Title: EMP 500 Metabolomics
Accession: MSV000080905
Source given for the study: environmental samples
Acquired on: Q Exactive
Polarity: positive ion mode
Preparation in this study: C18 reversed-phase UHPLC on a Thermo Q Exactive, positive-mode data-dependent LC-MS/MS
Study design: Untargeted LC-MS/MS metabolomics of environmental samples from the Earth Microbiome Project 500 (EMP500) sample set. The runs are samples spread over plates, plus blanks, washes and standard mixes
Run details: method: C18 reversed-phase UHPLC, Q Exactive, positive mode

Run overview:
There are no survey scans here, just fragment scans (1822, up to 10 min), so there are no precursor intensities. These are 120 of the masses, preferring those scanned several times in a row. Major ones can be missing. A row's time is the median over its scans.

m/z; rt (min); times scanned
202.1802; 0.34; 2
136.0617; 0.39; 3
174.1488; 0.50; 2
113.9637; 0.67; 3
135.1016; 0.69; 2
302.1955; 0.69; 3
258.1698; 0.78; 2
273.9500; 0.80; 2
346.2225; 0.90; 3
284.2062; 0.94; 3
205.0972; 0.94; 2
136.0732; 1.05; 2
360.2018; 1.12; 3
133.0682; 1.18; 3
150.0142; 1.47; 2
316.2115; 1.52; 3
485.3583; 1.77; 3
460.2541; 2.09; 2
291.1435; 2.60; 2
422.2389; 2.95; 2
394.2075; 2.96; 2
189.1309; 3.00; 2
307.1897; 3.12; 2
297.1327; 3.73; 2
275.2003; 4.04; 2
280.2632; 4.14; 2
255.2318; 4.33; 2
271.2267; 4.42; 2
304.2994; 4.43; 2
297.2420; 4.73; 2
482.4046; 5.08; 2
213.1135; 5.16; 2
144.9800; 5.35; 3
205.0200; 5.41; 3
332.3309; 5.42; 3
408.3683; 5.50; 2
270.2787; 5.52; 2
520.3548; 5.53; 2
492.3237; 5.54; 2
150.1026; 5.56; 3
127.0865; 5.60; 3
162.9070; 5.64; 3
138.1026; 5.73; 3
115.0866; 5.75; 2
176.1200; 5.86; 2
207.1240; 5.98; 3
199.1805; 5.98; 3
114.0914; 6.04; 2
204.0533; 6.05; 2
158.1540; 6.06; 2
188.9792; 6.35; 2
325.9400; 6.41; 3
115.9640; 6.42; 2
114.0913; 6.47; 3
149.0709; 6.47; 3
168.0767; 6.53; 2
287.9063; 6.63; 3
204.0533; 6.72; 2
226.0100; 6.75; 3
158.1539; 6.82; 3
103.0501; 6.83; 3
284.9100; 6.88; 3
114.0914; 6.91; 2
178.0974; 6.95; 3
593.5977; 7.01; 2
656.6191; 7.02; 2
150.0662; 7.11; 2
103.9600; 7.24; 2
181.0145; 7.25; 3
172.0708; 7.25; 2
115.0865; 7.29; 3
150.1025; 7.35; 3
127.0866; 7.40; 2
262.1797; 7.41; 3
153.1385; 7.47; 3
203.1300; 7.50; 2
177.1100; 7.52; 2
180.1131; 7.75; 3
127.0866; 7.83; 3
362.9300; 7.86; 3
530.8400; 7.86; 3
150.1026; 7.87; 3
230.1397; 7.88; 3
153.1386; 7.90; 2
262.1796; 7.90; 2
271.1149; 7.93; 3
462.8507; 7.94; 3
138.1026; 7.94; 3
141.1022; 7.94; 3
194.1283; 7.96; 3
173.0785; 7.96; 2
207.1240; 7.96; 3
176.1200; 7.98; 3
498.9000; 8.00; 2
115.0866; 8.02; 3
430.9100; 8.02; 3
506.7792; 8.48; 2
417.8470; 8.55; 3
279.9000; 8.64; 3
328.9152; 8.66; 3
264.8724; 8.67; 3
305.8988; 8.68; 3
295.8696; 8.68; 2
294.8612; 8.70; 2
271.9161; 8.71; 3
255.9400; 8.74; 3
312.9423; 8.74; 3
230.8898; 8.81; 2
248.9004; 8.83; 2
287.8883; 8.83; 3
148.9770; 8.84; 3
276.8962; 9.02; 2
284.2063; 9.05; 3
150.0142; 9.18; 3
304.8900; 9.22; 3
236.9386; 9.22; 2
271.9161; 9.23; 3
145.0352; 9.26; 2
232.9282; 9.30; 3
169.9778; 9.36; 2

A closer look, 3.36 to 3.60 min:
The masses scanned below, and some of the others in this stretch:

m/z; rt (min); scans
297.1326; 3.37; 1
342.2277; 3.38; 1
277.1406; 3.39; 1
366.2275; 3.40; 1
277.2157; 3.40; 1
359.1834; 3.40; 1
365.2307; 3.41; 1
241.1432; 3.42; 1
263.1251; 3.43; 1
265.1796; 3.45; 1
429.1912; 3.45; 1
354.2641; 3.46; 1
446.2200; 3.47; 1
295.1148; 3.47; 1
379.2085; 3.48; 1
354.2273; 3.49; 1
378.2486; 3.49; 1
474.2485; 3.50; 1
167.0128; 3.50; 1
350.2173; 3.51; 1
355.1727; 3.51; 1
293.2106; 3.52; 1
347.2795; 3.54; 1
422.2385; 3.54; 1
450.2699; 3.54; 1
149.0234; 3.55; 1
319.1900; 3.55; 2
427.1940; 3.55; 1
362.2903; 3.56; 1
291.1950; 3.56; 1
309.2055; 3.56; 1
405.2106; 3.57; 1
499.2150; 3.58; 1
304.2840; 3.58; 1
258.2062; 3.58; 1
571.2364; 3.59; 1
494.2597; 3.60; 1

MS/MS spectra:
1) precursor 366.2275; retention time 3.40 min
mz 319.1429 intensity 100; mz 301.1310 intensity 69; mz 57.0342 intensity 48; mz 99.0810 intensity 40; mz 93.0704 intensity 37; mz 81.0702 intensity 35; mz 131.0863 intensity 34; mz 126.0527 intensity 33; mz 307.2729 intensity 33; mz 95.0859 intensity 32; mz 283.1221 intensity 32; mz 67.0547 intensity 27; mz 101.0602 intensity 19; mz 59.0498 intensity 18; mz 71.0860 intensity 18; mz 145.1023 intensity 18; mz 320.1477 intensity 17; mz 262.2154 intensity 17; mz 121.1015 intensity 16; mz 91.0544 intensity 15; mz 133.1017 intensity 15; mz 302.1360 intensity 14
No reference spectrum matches. Formula: undetermined. By mass alone: 133.1017 C10H13+, 131.0863 C10H11+, 121.1015 C9H13+, 101.0602 C5H9O2+, 99.0810 C6H11O+, 95.0859 C7H11+, 93.0704 C7H9+, 91.0544 C7H7+, 81.0702 C6H9+, 71.0860 C5H11+, 67.0547 C5H7+, 59.0498 C3H7O+, 57.0342 C3H5O+. Commonly read as 91.0544 (benzyl or tropylium), though other structures fit.

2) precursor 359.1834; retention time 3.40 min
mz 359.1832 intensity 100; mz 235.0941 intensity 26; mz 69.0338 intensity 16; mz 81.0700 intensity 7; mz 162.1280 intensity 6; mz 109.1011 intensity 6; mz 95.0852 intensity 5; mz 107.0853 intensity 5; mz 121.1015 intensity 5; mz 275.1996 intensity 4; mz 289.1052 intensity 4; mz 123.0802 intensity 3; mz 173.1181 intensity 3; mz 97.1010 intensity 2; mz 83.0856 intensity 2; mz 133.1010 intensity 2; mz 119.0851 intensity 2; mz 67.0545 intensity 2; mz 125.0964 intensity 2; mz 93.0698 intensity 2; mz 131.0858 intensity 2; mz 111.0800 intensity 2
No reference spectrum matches. Formula: undetermined. By mass alone: 173.1181 C9H17O3+, 162.1280 C11H16N+, 133.1010 C10H13+, 131.0858 C10H11+, 125.0964 C8H13O+, 121.1015 C9H13+, 119.0851 C9H11+, 109.1011 C8H13+, 107.0853 C8H11+, 97.1010 C7H13+, 95.0852 C7H11+, 93.0698 C7H9+, 83.0856 C6H11+, 81.0700 C6H9+, 69.0338 C4H5O+, 67.0545 C5H7+.

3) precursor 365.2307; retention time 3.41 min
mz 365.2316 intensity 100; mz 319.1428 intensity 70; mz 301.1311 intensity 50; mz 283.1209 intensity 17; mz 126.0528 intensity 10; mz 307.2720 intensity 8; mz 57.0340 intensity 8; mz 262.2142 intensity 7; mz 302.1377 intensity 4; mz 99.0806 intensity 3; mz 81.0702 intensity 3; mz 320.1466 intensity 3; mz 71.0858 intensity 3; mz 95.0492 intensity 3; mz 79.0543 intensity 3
Ion formula probably C21H33O5+. A better scan would help confirm this.

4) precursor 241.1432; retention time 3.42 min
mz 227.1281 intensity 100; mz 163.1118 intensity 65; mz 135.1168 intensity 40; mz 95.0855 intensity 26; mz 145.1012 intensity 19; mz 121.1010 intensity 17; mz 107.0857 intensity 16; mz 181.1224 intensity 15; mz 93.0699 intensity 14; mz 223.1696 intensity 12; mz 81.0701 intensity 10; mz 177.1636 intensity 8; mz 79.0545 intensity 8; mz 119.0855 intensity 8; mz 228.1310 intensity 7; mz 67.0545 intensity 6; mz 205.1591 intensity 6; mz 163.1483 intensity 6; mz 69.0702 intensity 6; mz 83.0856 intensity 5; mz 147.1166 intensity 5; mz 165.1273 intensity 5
C13H21O4+; most likely C13H20O4 as [M+H]+. No structure assigned.
Fragment ions:
- 67.0545 C5H7+
- 69.0702 C5H9+
- 79.0545 C6H7+
- 81.0701 C6H9+
- 83.0856 C6H11+
- 93.0699 C7H9+
- 95.0855 C7H11+
- 107.0857 C8H11+
- 119.0855 C9H11+
- 121.1010 C9H13+
- 135.1168 C10H15+
- 145.1012 C11H13+
- 147.1166 C11H15+
- 163.1118 C11H15O+
- 163.1483 C12H19+
- 165.1273 C11H17O+
- 181.1224 C11H17O2+
- 227.1281 C12H19O4+

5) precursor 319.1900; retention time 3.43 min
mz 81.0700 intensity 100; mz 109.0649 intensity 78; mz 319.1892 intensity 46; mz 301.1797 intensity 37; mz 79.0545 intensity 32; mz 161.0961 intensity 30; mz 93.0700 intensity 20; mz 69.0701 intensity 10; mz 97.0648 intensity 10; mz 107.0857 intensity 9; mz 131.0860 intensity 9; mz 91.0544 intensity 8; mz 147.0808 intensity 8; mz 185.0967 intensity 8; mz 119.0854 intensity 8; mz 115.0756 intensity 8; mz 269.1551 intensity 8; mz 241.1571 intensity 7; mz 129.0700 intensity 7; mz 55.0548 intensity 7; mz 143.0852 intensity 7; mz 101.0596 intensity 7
Composition C19H27O4+; not identified further.
Fragment ions:
- 55.0548 C4H7+
- 69.0701 C5H9+
- 79.0545 C6H7+
- 81.0700 C6H9+
- 91.0544 C7H7+
- 93.0700 C7H9+
- 97.0648 C6H9O+
- 101.0596 C5H9O2+
- 107.0857 C8H11+
- 109.0649 C7H9O+
- 115.0756 C6H11O2+
- 119.0854 C9H11+
- 129.0700 C10H9+
- 131.0860 C10H11+
- 143.0852 C11H11+
- 147.0808 C10H11O+
- 161.0961 C11H13O+
- 185.0967 C13H13O+
- 269.1551 C18H21O2+
- 301.1797 C19H25O3+
- 319.1892 C19H27O4+ (precursor)

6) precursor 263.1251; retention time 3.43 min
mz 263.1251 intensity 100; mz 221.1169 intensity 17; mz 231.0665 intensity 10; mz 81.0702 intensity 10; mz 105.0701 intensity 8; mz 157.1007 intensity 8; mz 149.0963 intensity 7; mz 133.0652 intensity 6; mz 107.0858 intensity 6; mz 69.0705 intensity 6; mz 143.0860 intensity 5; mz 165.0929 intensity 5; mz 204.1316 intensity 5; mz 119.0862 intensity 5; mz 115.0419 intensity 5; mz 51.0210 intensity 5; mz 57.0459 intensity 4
Appears at about the same time as scan 4, and the two masses fit one molecule, C13H20O4, as [M+H]+ there and [M+Na]+ here. The ion is then C13H20NaO4+.
Fragment ions:
- 69.0705 C5H9+
- 81.0702 C6H9+
- 105.0701 C8H9+
- 107.0858 C8H11+
- 119.0862 C9H11+
- 133.0652 C9H9O+
- 143.0860 C11H11+
- 149.0963 C10H13O+
- 157.1007 C12H13+
- 221.1169 C13H17O3+
- 263.1251 C13H20NaO4+ (precursor)

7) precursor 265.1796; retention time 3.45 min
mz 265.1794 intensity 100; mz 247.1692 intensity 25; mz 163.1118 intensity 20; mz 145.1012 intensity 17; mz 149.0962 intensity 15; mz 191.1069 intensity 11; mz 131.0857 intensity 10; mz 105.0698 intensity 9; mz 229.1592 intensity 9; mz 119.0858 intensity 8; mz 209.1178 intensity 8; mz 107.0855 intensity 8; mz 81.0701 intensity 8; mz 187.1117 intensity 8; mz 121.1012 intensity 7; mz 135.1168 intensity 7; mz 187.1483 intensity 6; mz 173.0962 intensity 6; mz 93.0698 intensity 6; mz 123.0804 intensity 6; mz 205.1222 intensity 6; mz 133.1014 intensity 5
Composition C16H25O3+; not identified further.
Fragment ions:
- 81.0701 C6H9+
- 93.0698 C7H9+
- 105.0698 C8H9+
- 107.0855 C8H11+
- 119.0858 C9H11+
- 121.1012 C9H13+
- 123.0804 C8H11O+
- 131.0857 C10H11+
- 133.1014 C10H13+
- 135.1168 C10H15+
- 145.1012 C11H13+
- 149.0962 C10H13O+
- 163.1118 C11H15O+
- 187.1117 C13H15O+
- 187.1483 C14H19+
- 191.1069 C12H15O2+
- 205.1222 C13H17O2+
- 209.1178 C12H17O3+
- 229.1592 C16H21O+
- 247.1692 C16H23O2+
- 265.1794 C16H25O3+ (precursor)

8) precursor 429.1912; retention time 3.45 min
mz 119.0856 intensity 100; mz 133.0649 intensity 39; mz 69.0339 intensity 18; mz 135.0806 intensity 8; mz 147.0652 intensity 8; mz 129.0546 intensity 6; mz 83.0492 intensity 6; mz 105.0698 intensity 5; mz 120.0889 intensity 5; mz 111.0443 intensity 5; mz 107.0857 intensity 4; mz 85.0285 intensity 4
Composition C24H29O7+; not identified further.
Fragment ions:
- 69.0339 C4H5O+
- 83.0492 C5H7O+
- 85.0285 C4H5O2+
- 105.0698 C8H9+
- 107.0857 C8H11+
- 111.0443 C6H7O2+
- 119.0856 C9H11+
- 129.0546 C6H9O3+
- 133.0649 C9H9O+
- 135.0806 C9H11O+
- 147.0652 C6H11O4+

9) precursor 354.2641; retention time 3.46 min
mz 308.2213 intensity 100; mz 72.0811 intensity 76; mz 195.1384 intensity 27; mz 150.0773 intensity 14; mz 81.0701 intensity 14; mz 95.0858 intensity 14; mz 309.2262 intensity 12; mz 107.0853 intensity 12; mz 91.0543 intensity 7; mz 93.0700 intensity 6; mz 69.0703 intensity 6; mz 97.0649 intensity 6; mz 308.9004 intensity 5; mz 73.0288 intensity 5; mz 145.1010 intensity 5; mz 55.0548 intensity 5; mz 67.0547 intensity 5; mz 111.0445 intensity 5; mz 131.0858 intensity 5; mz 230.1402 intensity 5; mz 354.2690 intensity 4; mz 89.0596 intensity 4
Composition C20H36NO4+; not identified further.
Fragment ions:
- 55.0548 C4H7+
- 67.0547 C5H7+
- 69.0703 C5H9+
- 72.0811 C4H10N+
- 73.0288 C3H5O2+
- 81.0701 C6H9+
- 91.0543 C7H7+
- 93.0700 C7H9+
- 95.0858 C7H11+
- 97.0649 C6H9O+
- 107.0853 C8H11+
- 111.0445 C6H7O2+
- 131.0858 C10H11+
- 145.1010 C11H13+
- 195.1384 C12H19O2+
- 308.2213 C18H30NO3+

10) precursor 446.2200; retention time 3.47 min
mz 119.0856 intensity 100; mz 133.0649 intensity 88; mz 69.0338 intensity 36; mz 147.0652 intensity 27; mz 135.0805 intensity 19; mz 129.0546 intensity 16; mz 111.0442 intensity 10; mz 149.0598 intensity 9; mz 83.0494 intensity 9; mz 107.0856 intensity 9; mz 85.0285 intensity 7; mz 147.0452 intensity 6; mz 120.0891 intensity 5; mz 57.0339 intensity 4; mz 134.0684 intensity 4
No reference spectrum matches. Formula: undetermined. By mass alone: 119.0856 C9H11+, 111.0442 C6H7O2+, 107.0856 C8H11+, 85.0285 C4H5O2+, 83.0494 C5H7O+, 69.0338 C4H5O+.

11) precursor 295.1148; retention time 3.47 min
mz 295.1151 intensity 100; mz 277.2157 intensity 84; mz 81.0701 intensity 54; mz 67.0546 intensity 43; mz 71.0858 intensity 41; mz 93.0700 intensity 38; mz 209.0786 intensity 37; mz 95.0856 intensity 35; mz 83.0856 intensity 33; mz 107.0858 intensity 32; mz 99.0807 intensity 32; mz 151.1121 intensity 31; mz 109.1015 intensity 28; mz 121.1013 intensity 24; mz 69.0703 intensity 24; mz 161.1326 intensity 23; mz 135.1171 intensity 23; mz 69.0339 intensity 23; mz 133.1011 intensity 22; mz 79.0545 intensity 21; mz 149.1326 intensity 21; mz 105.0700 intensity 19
Composition C13H20NaO6+; not identified further. This ion alone may not settle the call.
Fragment ions:
- 67.0546 C5H7+
- 69.0339 C4H5O+
- 69.0703 C5H9+
- 71.0858 C5H11+
- 79.0545 C6H7+
- 81.0701 C6H9+
- 83.0856 C6H11+
- 93.0700 C7H9+
- 95.0856 C7H11+
- 99.0807 C6H11O+
- 105.0700 C8H9+
- 107.0858 C8H11+
- 109.1015 C8H13+
- 121.1013 C9H13+
- 133.1011 C10H13+
- 135.1171 C10H15+
- 149.1326 C11H17+
- 151.1121 C10H15O+
- 209.0786 C9H14NaO4+
- 295.1151 C13H20NaO6+ (precursor)

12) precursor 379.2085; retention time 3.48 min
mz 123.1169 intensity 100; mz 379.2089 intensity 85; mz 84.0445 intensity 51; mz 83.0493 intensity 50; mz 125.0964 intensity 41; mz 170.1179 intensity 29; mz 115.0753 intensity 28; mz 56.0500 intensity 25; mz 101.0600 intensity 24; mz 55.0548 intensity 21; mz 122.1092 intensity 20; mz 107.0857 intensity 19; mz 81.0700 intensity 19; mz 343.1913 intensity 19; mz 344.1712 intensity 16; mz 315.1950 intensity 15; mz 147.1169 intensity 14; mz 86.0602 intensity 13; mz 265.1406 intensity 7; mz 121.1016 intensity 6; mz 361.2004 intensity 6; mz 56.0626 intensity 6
Ion formula probably C16H31N2O8+.
Fragment ions:
- 55.0548 C4H7+
- 56.0500 C3H6N+
- 81.0700 C6H9+
- 83.0493 C5H7O+
- 84.0445 C4H6NO+
- 86.0602 C4H8NO+
- 101.0600 C5H9O2+
- 107.0857 C8H11+
- 115.0753 C6H11O2+
- 121.1016 C9H13+
- 123.1169 C9H15+
- 125.0964 C8H13O+
- 147.1169 C11H15+
- 170.1179 C9H16NO2+
- 265.1406 C10H21N2O6+
- 344.1712 C16H26NO7+
- 379.2089 C16H31N2O8+ (precursor)

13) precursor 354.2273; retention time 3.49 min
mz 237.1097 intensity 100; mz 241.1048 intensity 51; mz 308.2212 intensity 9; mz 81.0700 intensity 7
Ion formula probably C19H32NO5+. Much of the strong signal is not assigned to this ion.

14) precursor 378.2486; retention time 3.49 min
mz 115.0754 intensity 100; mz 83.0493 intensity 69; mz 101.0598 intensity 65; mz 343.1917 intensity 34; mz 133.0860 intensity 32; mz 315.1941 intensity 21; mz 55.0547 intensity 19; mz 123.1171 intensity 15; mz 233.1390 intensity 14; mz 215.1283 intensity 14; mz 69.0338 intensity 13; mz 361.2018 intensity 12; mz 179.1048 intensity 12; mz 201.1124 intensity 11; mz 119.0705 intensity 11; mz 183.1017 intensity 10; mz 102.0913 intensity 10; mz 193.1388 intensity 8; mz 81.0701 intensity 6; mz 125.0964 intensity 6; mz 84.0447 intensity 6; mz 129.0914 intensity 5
C18H36NO7+; most likely C18H32O7 as [M+NH4]+. No structure assigned.
Fragment ions:
- 55.0547 C4H7+
- 69.0338 C4H5O+
- 81.0701 C6H9+
- 83.0493 C5H7O+
- 101.0598 C5H9O2+
- 115.0754 C6H11O2+
- 119.0705 C5H11O3+
- 123.1171 C9H15+
- 125.0964 C8H13O+
- 129.0914 C7H13O2+
- 133.0860 C6H13O3+
- 183.1017 C10H15O3+
- 201.1124 C10H17O4+
- 215.1283 C11H19O4+
- 233.1390 C11H21O5+

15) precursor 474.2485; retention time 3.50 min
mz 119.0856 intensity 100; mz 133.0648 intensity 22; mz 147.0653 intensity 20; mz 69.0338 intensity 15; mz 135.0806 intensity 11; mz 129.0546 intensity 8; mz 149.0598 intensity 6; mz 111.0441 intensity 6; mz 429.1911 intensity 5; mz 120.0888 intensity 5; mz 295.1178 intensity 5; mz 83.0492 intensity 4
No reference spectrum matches. Candidate ion formulas, none certain: C26H36NO7+ 0.82. Under C26H36NO7+: peaks explained: 429.1911 C24H29O7+, 295.1178 C15H19O6+, 149.0598 C9H9O2+, 147.0653 C6H11O4+, 135.0806 C9H11O+, 133.0648 C9H9O+, 129.0546 C6H9O3+, 119.0856 C9H11+, 111.0441 C6H7O2+, 83.0492 C5H7O+, 69.0338 C4H5O+.

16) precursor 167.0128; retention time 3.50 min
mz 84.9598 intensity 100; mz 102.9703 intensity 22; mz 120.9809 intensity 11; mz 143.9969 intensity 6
Reads as inorganic or metal-containing ion.

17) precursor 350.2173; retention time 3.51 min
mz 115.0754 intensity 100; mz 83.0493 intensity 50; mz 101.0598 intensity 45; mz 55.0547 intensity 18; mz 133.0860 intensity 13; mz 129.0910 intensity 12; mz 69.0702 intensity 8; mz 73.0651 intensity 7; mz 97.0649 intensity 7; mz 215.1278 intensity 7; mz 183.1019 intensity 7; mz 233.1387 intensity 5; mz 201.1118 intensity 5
C16H32NO7+; most likely C16H28O7 as [M+NH4]+. No structure assigned.
Fragment ions:
- 55.0547 C4H7+
- 69.0702 C5H9+
- 73.0651 C4H9O+
- 83.0493 C5H7O+
- 97.0649 C6H9O+
- 101.0598 C5H9O2+
- 115.0754 C6H11O2+
- 129.0910 C7H13O2+
- 133.0860 C6H13O3+
- 183.1019 C10H15O3+
- 201.1118 C10H17O4+
- 215.1278 C11H19O4+
- 233.1387 C11H21O5+

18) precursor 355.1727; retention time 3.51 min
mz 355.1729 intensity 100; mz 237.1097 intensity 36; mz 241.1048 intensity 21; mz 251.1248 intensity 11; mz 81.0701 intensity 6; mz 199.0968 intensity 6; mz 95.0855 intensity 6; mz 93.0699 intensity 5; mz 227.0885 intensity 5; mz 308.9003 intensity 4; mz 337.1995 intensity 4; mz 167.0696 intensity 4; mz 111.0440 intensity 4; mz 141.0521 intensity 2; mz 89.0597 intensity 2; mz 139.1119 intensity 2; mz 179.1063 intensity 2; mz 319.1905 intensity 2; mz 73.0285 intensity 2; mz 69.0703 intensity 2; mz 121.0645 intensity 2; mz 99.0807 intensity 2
Elutes with scan 17, and the two masses fit one molecule, C16H28O7, as [M+NH4]+ there and [M+Na]+ here. So this ion is probably C16H28NaO7+.
Fragment ions:
- 69.0703 C5H9+
- 73.0285 C3H5O2+
- 81.0701 C6H9+
- 89.0597 C4H9O2+
- 93.0699 C7H9+
- 95.0855 C7H11+
- 99.0807 C6H11O+
- 111.0440 C6H7O2+
- 121.0645 C8H9O+
- 139.1119 C9H15O+
- 141.0521 C5H10NaO3+
- 167.0696 C9H11O3+
- 179.1063 C11H15O2+
- 199.0968 C10H15O4+
- 227.0885 C9H16NaO5+
- 237.1097 C11H18NaO4+
- 241.1048 C10H18NaO5+
- 251.1248 C12H20NaO4+
- 355.1729 C16H28NaO7+ (precursor)

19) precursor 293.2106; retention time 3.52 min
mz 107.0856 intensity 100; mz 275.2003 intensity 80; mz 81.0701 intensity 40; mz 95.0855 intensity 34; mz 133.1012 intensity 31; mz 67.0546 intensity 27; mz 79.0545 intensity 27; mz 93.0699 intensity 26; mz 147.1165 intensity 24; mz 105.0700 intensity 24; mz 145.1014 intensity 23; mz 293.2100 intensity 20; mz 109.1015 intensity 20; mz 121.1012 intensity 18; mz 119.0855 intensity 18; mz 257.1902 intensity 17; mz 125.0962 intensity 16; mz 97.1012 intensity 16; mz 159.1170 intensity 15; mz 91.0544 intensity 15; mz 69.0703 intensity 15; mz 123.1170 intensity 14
Composition C18H29O3+; not identified further.
Fragment ions:
- 67.0546 C5H7+
- 69.0703 C5H9+
- 79.0545 C6H7+
- 81.0701 C6H9+
- 91.0544 C7H7+
- 93.0699 C7H9+
- 95.0855 C7H11+
- 97.1012 C7H13+
- 105.0700 C8H9+
- 107.0856 C8H11+
- 109.1015 C8H13+
- 119.0855 C9H11+
- 121.1012 C9H13+
- 123.1170 C9H15+
- 125.0962 C8H13O+
- 133.1012 C10H13+
- 145.1014 C11H13+
- 147.1165 C11H15+
- 159.1170 C12H15+
- 257.1902 C18H25O+
- 275.2003 C18H27O2+
- 293.2100 C18H29O3+ (precursor)

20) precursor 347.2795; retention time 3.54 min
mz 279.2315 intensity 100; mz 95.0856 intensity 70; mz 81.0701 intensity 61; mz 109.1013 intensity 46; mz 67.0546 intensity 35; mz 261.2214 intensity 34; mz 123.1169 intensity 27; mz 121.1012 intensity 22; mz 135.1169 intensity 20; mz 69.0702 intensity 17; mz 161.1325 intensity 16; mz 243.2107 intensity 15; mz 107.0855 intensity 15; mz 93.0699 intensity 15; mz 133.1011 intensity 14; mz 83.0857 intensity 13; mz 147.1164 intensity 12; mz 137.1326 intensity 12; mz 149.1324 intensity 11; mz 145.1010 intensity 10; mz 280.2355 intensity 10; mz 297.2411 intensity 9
C19H39O5+; most likely C19H38O5 as [M+H]+. No structure assigned.
Fragment ions:
- 67.0546 C5H7+
- 69.0702 C5H9+
- 81.0701 C6H9+
- 83.0857 C6H11+
- 93.0699 C7H9+
- 95.0856 C7H11+
- 107.0855 C8H11+
- 109.1013 C8H13+
- 121.1012 C9H13+
- 123.1169 C9H15+
- 133.1011 C10H13+
- 135.1169 C10H15+
- 137.1326 C10H17+
- 145.1010 C11H13+
- 147.1164 C11H15+
- 149.1324 C11H17+
- 161.1325 C12H17+
- 243.2107 C18H27+
- 261.2214 C18H29O+
- 279.2315 C18H31O2+
- 297.2411 C18H33O3+
Candidates for C19H38O5 [M+H]+, with the chance of each:
- 0.04 methyl 9,10,18-trihydroxyoctadecanoate, COC(=O)CCCCCCCC(O)C(O)CCCCCCCCO
- 0.04 9,18-dihydroxy-10-methoxyoctadecanoic acid, COC(CCCCCCCCO)C(O)CCCCCCCC(=O)O
- 0.04 10,18-dihydroxy-9-methoxyoctadecanoic acid, COC(CCCCCCCC(=O)O)C(O)CCCCCCCCO
- 0.88 something else

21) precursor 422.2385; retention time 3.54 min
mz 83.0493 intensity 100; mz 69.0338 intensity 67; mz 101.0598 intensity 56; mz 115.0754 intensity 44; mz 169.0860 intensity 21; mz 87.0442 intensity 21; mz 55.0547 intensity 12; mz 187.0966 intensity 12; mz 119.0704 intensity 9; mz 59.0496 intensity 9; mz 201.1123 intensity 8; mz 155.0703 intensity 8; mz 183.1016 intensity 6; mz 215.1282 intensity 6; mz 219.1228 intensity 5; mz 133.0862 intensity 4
C19H36NO9+; most likely C19H32O9 as [M+NH4]+. No structure assigned.
Fragment ions:
- 55.0547 C4H7+
- 59.0496 C3H7O+
- 69.0338 C4H5O+
- 83.0493 C5H7O+
- 87.0442 C4H7O2+
- 101.0598 C5H9O2+
- 115.0754 C6H11O2+
- 119.0704 C5H11O3+
- 133.0862 C6H13O3+
- 155.0703 C8H11O3+
- 169.0860 C9H13O3+
- 183.1016 C10H15O3+
- 187.0966 C9H15O4+
- 201.1123 C10H17O4+
- 215.1282 C11H19O4+
- 219.1228 C10H19O5+

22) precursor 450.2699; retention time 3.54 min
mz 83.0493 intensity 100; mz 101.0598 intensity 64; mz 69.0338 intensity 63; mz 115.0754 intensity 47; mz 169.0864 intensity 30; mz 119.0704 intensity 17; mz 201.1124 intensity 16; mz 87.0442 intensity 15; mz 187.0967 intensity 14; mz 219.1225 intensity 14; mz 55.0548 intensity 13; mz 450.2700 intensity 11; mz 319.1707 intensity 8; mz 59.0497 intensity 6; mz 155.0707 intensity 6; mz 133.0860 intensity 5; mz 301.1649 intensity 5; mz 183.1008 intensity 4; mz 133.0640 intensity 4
C21H40NO9+; most likely C21H36O9 as [M+NH4]+. No structure assigned. Class: Carboxylic acids and derivatives.
Fragment ions:
- 55.0548 C4H7+
- 59.0497 C3H7O+
- 69.0338 C4H5O+
- 83.0493 C5H7O+
- 87.0442 C4H7O2+
- 101.0598 C5H9O2+
- 115.0754 C6H11O2+
- 119.0704 C5H11O3+
- 133.0640 C9H9O+
- 133.0860 C6H13O3+
- 155.0707 C8H11O3+
- 169.0864 C9H13O3+
- 183.1008 C10H15O3+
- 187.0967 C9H15O4+
- 201.1124 C10H17O4+
- 219.1225 C10H19O5+
- 301.1649 C15H25O6+
- 450.2700 C21H40NO9+ (precursor)

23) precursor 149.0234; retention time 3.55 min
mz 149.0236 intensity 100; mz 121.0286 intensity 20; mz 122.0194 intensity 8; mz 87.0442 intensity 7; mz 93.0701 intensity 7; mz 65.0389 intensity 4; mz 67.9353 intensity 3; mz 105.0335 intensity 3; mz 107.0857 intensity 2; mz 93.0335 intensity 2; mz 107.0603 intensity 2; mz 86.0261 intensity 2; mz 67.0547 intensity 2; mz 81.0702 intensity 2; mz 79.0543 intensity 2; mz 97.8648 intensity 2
Composition C8H5O3+; not identified further.
Fragment ions:
- 65.0389 C5H5+
- 93.0335 C6H5O+
- 105.0335 C7H5O+
- 121.0286 C7H5O2+
- 149.0236 C8H5O3+ (precursor)

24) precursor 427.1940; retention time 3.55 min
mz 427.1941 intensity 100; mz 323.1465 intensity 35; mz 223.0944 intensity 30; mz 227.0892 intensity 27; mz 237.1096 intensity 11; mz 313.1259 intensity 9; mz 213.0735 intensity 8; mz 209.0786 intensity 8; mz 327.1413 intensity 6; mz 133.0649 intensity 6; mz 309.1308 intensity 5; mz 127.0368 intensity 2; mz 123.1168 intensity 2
Appears at about the same time as scan 21, and together they fit one molecule, C19H32O9, as [M+NH4]+ there and [M+Na]+ here. So this ion is probably C19H32NaO9+.
Fragment ions:
- 123.1168 C9H15+
- 127.0368 C4H8NaO3+
- 133.0649 C9H9O+
- 209.0786 C9H14NaO4+
- 213.0735 C8H14NaO5+
- 223.0944 C10H16NaO4+
- 227.0892 C9H16NaO5+
- 237.1096 C11H18NaO4+
- 309.1308 C14H22NaO6+
- 313.1259 C13H22NaO7+
- 323.1465 C15H24NaO6+
- 327.1413 C14H24NaO7+
- 427.1941 C19H32NaO9+ (precursor)

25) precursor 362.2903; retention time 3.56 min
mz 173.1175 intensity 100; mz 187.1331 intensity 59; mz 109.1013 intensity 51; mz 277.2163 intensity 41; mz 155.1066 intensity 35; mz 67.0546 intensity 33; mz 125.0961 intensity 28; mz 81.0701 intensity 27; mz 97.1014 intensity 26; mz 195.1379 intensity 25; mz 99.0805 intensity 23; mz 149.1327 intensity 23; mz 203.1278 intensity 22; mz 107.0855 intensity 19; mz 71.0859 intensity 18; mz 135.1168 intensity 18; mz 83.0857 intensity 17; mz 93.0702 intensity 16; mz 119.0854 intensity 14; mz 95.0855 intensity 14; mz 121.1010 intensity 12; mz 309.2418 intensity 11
C19H40NO5+; most likely C19H36O5 as [M+NH4]+. No structure assigned.
Fragment ions:
- 67.0546 C5H7+
- 71.0859 C5H11+
- 81.0701 C6H9+
- 83.0857 C6H11+
- 93.0702 C7H9+
- 95.0855 C7H11+
- 97.1014 C7H13+
- 99.0805 C6H11O+
- 107.0855 C8H11+
- 109.1013 C8H13+
- 119.0854 C9H11+
- 121.1010 C9H13+
- 125.0961 C8H13O+
- 135.1168 C10H15+
- 149.1327 C11H17+
- 155.1066 C9H15O2+
- 173.1175 C9H17O3+
- 187.1331 C10H19O3+
- 195.1379 C12H19O2+
- 203.1278 C10H19O4+
- 277.2163 C18H29O2+
- 309.2418 C19H33O3+

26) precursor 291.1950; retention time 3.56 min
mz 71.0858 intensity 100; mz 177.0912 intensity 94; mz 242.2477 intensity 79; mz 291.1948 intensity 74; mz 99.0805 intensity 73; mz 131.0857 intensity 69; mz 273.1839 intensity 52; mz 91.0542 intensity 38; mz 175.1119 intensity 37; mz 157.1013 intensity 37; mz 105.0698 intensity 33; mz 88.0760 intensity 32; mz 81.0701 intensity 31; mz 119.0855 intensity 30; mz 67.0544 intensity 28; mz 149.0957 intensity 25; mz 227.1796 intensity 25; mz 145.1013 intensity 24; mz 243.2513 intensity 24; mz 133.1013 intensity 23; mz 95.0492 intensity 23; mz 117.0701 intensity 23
Composition C18H27O3+; not identified further. May be an in-source fragment.
Fragment ions:
- 67.0544 C5H7+
- 71.0858 C5H11+
- 81.0701 C6H9+
- 91.0542 C7H7+
- 95.0492 C6H7O+
- 99.0805 C6H11O+
- 105.0698 C8H9+
- 117.0701 C9H9+
- 119.0855 C9H11+
- 131.0857 C10H11+
- 133.1013 C10H13+
- 145.1013 C11H13+
- 149.0957 C10H13O+
- 157.1013 C12H13+
- 175.1119 C12H15O+
- 177.0912 C11H13O2+
- 227.1796 C17H23+
- 273.1839 C18H25O2+
- 291.1948 C18H27O3+ (precursor)

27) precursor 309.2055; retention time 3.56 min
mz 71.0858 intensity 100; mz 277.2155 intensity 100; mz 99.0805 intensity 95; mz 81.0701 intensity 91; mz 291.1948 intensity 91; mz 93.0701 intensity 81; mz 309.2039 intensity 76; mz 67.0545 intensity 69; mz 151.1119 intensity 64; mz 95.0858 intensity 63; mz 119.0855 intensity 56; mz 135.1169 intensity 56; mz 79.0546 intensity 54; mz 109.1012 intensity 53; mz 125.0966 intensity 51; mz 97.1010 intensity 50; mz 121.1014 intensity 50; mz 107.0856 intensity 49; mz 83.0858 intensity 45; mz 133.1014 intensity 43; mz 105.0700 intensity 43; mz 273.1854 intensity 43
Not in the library, but it fragments like FA 18:3;O offset by +13.9793 = +O -H2. Ion C18H29O4+, neutral C18H28O4. Probably CH2 oxidized to a carbonyl; the site is not known. The formula is firmer than the structure.
Fragment ions:
- 67.0545 C5H7+
- 71.0858 C5H11+
- 79.0546 C6H7+
- 81.0701 C6H9+
- 83.0858 C6H11+
- 93.0701 C7H9+
- 95.0858 C7H11+
- 97.1010 C7H13+
- 99.0805 C6H11O+
- 105.0700 C8H9+
- 107.0856 C8H11+
- 109.1012 C8H13+
- 119.0855 C9H11+
- 121.1014 C9H13+
- 125.0966 C8H13O+
- 133.1014 C10H13+
- 135.1169 C10H15+
- 151.1119 C10H15O+
- 291.1948 C18H27O3+
- 309.2039 C18H29O4+ (precursor)

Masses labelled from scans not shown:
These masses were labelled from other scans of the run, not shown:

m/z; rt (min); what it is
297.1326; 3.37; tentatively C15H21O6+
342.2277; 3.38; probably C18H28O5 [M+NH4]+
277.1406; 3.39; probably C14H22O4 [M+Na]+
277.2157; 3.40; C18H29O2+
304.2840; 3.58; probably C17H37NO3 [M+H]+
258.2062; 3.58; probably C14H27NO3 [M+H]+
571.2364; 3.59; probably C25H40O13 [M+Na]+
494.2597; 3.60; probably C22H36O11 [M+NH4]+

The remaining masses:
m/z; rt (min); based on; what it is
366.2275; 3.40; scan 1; not assigned
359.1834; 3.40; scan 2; not assigned
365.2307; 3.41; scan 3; tentatively C21H33O5+
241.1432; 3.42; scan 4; probably C13H20O4 [M+H]+
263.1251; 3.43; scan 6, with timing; probably [M+Na]+ of the molecule that gives 241.1432 (C13H20O4)
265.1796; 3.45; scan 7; C16H25O3+
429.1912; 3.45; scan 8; C24H29O7+
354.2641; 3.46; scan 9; C20H36NO4+
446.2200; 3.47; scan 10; not assigned
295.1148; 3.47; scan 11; probably C13H20NaO6+
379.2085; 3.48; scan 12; tentatively C16H31N2O8+
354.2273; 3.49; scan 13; tentatively C19H32NO5+ (the spectrum may be mixed)
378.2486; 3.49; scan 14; probably C18H32O7 [M+NH4]+
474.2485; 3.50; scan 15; not assigned
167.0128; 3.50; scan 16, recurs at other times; probably an inorganic or metal-containing ion (perhaps background, or a peak's tail)
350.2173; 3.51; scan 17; probably C16H28O7 [M+NH4]+
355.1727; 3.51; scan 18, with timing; probably [M+Na]+ of the molecule that gives 350.2173 (C16H28O7)
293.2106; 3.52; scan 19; C18H29O3+
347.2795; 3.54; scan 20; probably C19H38O5 [M+H]+
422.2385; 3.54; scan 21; probably C19H32O9 [M+NH4]+
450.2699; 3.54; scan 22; probably C21H36O9 [M+NH4]+
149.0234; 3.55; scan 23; C8H5O3+
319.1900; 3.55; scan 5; C19H27O4+
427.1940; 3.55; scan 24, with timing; probably [M+Na]+ of the molecule that gives 422.2385 (C19H32O9)
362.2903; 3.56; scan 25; probably C19H36O5 [M+NH4]+
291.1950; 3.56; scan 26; C18H27O3+
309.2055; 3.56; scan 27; C18H29O4+
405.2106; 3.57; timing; probably [M+H]+ of the molecule that gives 422.2385 (C19H32O9)
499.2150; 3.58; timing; probably [M+Na]+ of the molecule that gives 494.2597 (C22H36O11)

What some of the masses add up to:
- At 3.42 min, 2 masses probably come from one molecule, C13H20O4: 241.1432 [M+H]+ and 263.1251 [M+Na]+.
- At 3.51 min, 2 masses probably come from one molecule, C16H28O7: 350.2173 [M+NH4]+ and 355.1727 [M+Na]+.
- At 3.54 min, 3 masses probably come from one molecule, C19H32O9: 422.2385 [M+NH4]+, 405.2106 [M+H]+ and 427.1940 [M+Na]+.
- At 3.60 min, 2 masses probably come from one molecule, C22H36O11: 494.2597 [M+NH4]+ and 499.2150 [M+Na]+.